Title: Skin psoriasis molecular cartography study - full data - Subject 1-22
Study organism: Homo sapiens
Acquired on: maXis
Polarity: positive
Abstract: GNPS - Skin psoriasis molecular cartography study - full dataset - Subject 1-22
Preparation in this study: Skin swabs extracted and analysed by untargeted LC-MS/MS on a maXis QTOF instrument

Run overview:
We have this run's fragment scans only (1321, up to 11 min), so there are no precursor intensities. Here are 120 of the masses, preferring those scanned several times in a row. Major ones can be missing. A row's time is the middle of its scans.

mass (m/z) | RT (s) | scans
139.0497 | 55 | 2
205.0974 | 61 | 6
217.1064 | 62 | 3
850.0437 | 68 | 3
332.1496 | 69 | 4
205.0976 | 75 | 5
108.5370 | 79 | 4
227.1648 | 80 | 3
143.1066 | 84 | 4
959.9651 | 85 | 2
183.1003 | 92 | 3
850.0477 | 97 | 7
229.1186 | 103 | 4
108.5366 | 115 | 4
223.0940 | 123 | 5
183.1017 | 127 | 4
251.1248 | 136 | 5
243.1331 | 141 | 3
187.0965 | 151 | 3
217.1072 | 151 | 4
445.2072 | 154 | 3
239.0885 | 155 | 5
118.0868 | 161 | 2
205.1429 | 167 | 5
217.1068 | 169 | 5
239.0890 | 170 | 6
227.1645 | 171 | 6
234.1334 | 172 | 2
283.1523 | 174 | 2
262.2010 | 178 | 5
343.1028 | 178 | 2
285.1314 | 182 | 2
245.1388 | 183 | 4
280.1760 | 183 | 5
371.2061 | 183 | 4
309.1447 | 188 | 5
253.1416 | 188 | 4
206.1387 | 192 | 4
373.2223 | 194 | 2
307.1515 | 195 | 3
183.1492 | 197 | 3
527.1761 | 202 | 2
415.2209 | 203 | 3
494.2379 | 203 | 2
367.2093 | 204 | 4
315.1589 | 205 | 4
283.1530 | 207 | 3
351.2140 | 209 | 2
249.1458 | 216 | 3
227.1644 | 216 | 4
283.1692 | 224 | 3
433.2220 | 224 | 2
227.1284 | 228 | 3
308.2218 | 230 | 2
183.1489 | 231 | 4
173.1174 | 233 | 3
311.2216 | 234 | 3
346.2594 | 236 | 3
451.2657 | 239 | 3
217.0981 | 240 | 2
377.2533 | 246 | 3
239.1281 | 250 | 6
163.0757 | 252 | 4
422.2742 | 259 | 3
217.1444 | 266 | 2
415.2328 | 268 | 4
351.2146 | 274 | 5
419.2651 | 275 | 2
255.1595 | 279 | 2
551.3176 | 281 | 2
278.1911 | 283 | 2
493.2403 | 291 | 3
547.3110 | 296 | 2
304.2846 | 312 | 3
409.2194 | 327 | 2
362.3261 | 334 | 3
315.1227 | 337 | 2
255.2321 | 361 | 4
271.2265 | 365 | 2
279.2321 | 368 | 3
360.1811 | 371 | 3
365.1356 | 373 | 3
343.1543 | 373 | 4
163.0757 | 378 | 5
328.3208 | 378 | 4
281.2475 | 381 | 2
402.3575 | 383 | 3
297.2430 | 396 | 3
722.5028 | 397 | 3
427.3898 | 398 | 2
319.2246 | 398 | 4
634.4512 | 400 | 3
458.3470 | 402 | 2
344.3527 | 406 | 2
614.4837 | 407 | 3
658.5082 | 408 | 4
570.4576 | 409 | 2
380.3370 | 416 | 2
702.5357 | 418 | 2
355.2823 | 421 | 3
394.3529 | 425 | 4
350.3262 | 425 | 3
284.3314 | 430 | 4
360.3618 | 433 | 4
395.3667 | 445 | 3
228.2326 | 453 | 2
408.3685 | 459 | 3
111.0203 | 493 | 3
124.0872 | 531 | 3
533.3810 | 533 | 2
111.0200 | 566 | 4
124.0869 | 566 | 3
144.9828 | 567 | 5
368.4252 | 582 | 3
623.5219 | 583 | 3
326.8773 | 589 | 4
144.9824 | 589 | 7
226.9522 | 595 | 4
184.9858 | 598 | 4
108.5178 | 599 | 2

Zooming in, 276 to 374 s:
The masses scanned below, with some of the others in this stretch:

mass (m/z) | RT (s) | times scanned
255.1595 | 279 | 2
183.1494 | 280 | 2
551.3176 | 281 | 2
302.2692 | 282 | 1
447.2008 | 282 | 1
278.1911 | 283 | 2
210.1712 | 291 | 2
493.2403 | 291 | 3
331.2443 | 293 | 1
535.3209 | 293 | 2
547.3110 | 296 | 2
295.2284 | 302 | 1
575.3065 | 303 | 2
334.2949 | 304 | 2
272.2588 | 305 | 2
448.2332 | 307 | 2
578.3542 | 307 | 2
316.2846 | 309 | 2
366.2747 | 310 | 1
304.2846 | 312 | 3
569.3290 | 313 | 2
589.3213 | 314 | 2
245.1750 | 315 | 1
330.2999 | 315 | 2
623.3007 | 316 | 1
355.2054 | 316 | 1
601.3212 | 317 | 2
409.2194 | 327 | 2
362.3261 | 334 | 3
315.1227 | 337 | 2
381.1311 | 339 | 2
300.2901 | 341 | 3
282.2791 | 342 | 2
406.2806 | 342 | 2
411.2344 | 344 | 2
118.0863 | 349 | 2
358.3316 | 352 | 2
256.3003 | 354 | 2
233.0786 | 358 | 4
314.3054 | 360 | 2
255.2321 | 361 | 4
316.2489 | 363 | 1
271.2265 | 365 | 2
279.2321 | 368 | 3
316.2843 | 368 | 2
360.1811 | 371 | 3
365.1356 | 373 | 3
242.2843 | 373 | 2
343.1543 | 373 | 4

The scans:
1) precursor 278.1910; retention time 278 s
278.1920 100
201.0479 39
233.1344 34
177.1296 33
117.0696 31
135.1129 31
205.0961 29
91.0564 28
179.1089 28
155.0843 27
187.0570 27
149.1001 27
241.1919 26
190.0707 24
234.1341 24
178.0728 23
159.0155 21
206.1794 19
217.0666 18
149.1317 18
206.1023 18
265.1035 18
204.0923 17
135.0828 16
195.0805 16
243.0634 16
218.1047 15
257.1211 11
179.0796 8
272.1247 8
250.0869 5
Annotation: Best ion formula, uncertain: C20H24N+. Some main peaks are unassigned, so the spectrum may be mixed.

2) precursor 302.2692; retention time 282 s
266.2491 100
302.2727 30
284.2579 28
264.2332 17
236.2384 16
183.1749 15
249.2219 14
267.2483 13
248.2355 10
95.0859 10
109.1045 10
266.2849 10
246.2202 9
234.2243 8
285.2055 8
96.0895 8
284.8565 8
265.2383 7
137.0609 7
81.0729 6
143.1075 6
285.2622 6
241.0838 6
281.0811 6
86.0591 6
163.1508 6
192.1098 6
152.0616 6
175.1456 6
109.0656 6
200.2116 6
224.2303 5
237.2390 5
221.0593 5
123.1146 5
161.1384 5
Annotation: Tentatively the lipid SPB 17:1;O3 (C17H35NO3, [M+H]+). Confidence 0.62.
Annotated peaks:
86.0591 = C4H8NO+
95.0859 = C7H11+
109.0656 = C7H9O+
143.1075 = C8H15O2+
183.1749 = C12H23O+
236.2384 = C16H30N+
248.2355 = C17H30N+ (loss of 3 H2O)
249.2219 = C17H29O+ (loss of 2 H2O + NH3)
266.2491 = C17H32NO+ (loss of 2 H2O)
284.2579 = C17H34NO2+ (loss of H2O)

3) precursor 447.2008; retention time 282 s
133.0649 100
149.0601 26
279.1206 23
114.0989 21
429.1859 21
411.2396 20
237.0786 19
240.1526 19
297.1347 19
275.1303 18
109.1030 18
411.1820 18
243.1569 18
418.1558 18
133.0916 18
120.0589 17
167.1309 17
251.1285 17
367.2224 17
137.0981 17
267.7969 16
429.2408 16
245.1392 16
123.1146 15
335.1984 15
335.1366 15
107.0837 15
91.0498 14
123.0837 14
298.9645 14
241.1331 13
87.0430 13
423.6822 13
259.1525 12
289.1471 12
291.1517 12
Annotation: Ion formula C24H31O8+; adduct and structure open. Some main peaks are unassigned, so the spectrum may be mixed.

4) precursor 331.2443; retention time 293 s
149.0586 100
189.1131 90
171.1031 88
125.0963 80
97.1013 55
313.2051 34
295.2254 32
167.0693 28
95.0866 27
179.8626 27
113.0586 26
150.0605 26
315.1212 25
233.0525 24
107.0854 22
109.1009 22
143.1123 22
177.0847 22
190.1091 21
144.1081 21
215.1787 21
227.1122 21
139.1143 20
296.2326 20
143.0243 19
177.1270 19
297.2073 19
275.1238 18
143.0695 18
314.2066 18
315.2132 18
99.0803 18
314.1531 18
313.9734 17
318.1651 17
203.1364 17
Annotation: Fragments with one fitting formula: 109.1009 C8H13+, 107.0854 C8H11+, 97.1013 C7H13+, 95.0866 C7H11+.

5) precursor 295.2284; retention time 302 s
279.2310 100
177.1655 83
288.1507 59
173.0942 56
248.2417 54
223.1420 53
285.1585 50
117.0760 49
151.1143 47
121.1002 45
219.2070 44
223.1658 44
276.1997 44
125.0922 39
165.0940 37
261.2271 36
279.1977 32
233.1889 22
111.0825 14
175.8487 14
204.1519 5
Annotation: Ion formula C18H31O3+; adduct and structure open. This scan alone may not settle the call. Some main peaks are unassigned, so the spectrum may be mixed.

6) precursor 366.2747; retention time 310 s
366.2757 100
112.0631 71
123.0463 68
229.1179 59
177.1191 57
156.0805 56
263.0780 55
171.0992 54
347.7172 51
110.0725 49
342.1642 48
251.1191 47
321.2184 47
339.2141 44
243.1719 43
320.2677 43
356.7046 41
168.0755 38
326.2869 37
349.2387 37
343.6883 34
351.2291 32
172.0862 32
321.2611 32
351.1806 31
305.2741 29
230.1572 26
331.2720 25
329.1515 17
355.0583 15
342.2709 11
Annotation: Neutral losses: C2H7N to 321.2184, CH2O2 to 320.2677. Fragments with one fitting formula: 156.0805 C11H10N+.

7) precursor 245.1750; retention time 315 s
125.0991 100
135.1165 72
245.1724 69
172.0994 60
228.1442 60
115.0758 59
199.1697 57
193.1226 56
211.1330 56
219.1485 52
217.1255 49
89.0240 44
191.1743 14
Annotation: Neutral losses: CH2O2 to 199.1697. Fragments with one fitting formula: 89.0240 C3H5O3+.

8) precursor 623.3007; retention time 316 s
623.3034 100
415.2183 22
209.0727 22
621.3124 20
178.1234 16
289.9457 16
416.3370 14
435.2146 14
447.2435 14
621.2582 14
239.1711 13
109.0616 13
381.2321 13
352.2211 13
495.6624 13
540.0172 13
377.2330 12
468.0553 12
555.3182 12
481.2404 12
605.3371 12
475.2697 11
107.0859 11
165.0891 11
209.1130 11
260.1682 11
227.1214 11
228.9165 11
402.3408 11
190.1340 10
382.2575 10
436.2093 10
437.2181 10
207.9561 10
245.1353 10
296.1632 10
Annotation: Best ion formula, uncertain: C30H48NaO12+. This scan alone may not settle the call.

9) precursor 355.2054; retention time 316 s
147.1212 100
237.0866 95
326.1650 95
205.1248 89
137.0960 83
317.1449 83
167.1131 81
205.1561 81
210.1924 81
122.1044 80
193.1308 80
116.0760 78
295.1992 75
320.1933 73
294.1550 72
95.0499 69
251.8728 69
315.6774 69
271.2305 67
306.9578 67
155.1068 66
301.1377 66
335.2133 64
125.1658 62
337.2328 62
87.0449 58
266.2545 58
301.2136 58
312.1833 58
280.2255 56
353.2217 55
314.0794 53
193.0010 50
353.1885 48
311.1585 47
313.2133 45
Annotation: Fragments with one fitting formula: 95.0499 C6H7O+, 87.0449 C4H7O2+.

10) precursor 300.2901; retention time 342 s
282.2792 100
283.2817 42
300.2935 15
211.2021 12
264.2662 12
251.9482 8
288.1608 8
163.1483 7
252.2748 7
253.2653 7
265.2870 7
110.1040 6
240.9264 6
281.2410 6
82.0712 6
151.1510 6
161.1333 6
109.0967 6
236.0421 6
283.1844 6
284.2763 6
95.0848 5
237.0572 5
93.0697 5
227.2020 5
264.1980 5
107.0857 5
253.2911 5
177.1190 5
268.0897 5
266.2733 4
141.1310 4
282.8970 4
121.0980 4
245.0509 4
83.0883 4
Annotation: Ion formula C18H38NO2+; adduct and structure open. Confidence 1.00.
Annotated peaks:
93.0697 = C7H9+
95.0848 = C7H11+
107.0857 = C8H11+
161.1333 = C12H17+
163.1483 = C12H19+
227.2020 = C14H27O2+ (loss of C4H11N)
264.2662 = C18H34N+ (loss of 2 H2O)
282.2792 = C18H36NO+ (loss of H2O)

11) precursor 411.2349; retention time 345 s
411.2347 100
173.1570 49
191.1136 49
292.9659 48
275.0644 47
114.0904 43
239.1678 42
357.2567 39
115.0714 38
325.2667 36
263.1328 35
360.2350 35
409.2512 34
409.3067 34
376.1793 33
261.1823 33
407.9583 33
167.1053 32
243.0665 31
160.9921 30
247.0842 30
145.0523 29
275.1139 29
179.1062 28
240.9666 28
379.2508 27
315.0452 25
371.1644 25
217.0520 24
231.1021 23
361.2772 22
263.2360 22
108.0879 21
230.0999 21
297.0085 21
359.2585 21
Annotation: Ion formula C20H36NaO7+; adduct and structure open. This ion alone may not settle the call. Some main peaks are unassigned, so the spectrum may be mixed.

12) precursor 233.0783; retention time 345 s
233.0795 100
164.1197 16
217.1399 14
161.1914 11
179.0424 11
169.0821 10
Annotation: Best ion formula, uncertain: C11H14NaO4+. This scan alone may not settle the call.

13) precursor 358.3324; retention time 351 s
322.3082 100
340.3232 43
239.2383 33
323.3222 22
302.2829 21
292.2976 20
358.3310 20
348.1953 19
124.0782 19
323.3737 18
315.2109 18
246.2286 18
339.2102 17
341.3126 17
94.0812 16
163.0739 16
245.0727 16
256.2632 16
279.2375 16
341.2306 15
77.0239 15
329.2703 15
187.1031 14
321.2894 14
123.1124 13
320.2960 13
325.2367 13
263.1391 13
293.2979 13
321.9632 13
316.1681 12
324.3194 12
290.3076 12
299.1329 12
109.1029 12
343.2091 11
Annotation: Best ion formula, uncertain: C21H44NO3+. Some main peaks are unassigned, so the spectrum may be mixed.

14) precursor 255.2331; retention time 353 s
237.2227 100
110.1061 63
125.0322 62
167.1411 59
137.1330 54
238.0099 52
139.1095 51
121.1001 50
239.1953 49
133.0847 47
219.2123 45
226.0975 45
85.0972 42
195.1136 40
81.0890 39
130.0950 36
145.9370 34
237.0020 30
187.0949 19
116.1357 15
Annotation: Neutral losses: H2O to 237.2227, 2 H2O to 219.2123. Fragments with one fitting formula: 137.1330 C10H17+.

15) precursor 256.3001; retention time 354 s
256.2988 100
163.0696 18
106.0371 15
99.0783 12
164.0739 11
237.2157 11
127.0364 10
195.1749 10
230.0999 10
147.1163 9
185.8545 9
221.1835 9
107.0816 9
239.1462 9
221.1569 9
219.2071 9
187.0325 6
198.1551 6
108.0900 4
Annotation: Best ion formula, uncertain: C17H38N+. This scan alone may not settle the call.

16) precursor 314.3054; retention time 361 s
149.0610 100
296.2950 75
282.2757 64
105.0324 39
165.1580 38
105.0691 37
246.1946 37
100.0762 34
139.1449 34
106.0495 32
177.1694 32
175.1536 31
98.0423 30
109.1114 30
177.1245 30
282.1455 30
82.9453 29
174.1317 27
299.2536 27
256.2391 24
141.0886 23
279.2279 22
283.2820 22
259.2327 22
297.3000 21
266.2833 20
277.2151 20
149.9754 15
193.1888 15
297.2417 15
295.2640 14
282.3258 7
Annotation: Ion formula C19H40NO2+; adduct and structure open. Some main peaks are unassigned, so the spectrum may be mixed.

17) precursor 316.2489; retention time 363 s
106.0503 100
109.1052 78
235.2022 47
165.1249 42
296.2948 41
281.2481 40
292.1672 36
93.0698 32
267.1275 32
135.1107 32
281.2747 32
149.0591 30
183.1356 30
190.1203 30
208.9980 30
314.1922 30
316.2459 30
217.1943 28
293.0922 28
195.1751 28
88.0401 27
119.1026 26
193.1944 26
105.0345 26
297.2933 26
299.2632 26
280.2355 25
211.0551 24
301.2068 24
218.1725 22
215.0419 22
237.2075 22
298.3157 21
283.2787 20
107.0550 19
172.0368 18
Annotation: Fragments with one fitting formula: 106.0503 C3H8NO3+, 93.0698 C7H9+, 88.0401 C3H6NO2+.

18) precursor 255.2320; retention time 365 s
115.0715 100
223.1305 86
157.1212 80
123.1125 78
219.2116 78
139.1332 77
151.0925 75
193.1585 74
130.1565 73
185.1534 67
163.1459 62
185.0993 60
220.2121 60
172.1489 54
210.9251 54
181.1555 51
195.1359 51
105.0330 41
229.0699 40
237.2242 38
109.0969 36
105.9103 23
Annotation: Best ion formula, uncertain: C16H31O2+. Some main peaks are unassigned, so the spectrum may be mixed.

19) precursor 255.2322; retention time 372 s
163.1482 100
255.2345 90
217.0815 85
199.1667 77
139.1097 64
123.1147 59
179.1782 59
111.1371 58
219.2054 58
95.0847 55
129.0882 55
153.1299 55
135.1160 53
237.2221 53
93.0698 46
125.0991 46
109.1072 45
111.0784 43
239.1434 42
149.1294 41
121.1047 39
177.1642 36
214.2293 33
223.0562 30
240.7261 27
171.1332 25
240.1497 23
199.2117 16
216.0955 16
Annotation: Neutral losses: H2O to 237.2221.

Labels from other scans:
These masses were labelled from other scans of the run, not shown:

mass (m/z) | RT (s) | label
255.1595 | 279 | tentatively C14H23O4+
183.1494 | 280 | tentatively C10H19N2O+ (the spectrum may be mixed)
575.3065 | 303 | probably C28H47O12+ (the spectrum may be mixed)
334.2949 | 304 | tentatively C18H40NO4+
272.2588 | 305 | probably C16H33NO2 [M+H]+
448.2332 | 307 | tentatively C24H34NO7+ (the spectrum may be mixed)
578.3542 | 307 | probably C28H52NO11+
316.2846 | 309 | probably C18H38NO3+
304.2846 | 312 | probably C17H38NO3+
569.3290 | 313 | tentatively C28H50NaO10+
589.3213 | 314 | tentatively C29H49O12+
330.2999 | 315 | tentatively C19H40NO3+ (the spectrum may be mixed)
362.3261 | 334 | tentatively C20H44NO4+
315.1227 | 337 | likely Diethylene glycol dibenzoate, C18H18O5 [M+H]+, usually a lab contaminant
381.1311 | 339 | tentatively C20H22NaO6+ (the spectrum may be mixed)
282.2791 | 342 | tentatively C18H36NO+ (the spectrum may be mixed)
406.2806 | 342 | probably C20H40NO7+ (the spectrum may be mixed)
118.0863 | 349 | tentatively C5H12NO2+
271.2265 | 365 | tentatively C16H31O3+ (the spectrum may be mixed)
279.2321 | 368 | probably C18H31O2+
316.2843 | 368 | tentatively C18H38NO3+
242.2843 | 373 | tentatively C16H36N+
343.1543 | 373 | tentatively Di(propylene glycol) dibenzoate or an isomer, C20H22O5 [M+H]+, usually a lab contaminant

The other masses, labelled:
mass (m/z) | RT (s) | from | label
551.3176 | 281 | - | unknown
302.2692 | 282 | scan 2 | tentatively SPB 17:1;O3, C17H35NO3 [M+H]+
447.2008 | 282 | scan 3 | probably C24H31O8+ (the spectrum may be mixed)
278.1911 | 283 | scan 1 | tentatively C20H24N+ (the spectrum may be mixed)
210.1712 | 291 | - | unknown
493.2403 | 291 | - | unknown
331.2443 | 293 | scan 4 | unknown
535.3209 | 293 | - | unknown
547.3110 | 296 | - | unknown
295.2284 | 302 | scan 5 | probably C18H31O3+ (the spectrum may be mixed)
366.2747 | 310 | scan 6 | unknown
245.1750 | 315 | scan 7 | unknown
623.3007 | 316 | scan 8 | tentatively C30H48NaO12+
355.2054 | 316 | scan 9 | unknown
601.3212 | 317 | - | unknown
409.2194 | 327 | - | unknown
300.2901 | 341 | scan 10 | C18H38NO2+
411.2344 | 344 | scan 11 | probably C20H36NaO7+ (the spectrum may be mixed)
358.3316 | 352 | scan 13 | tentatively C21H44NO3+ (the spectrum may be mixed)
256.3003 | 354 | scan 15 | tentatively C17H38N+
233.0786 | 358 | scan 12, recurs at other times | tentatively C11H14NaO4+ (perhaps background, or a peak's tail)
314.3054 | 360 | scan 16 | probably C19H40NO2+ (the spectrum may be mixed)
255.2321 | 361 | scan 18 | tentatively C16H31O2+ (the spectrum may be mixed)
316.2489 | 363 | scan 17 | unknown
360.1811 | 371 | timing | probably [M+NH4]+ of the molecule that gives 343.1543 (tentatively Di(propylene glycol) dibenzoate or an isomer), usually a lab contaminant
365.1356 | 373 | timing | probably [M+Na]+ of the molecule that gives 343.1543 (tentatively Di(propylene glycol) dibenzoate or an isomer), usually a lab contaminant

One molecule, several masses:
- At 373 s, 3 masses probably come from one molecule, tentatively Di(propylene glycol) dibenzoate or an isomer (C20H22O5), usually a lab contaminant: 343.1543 [M+H]+, 365.1356 [M+Na]+ and 360.1811 [M+NH4]+.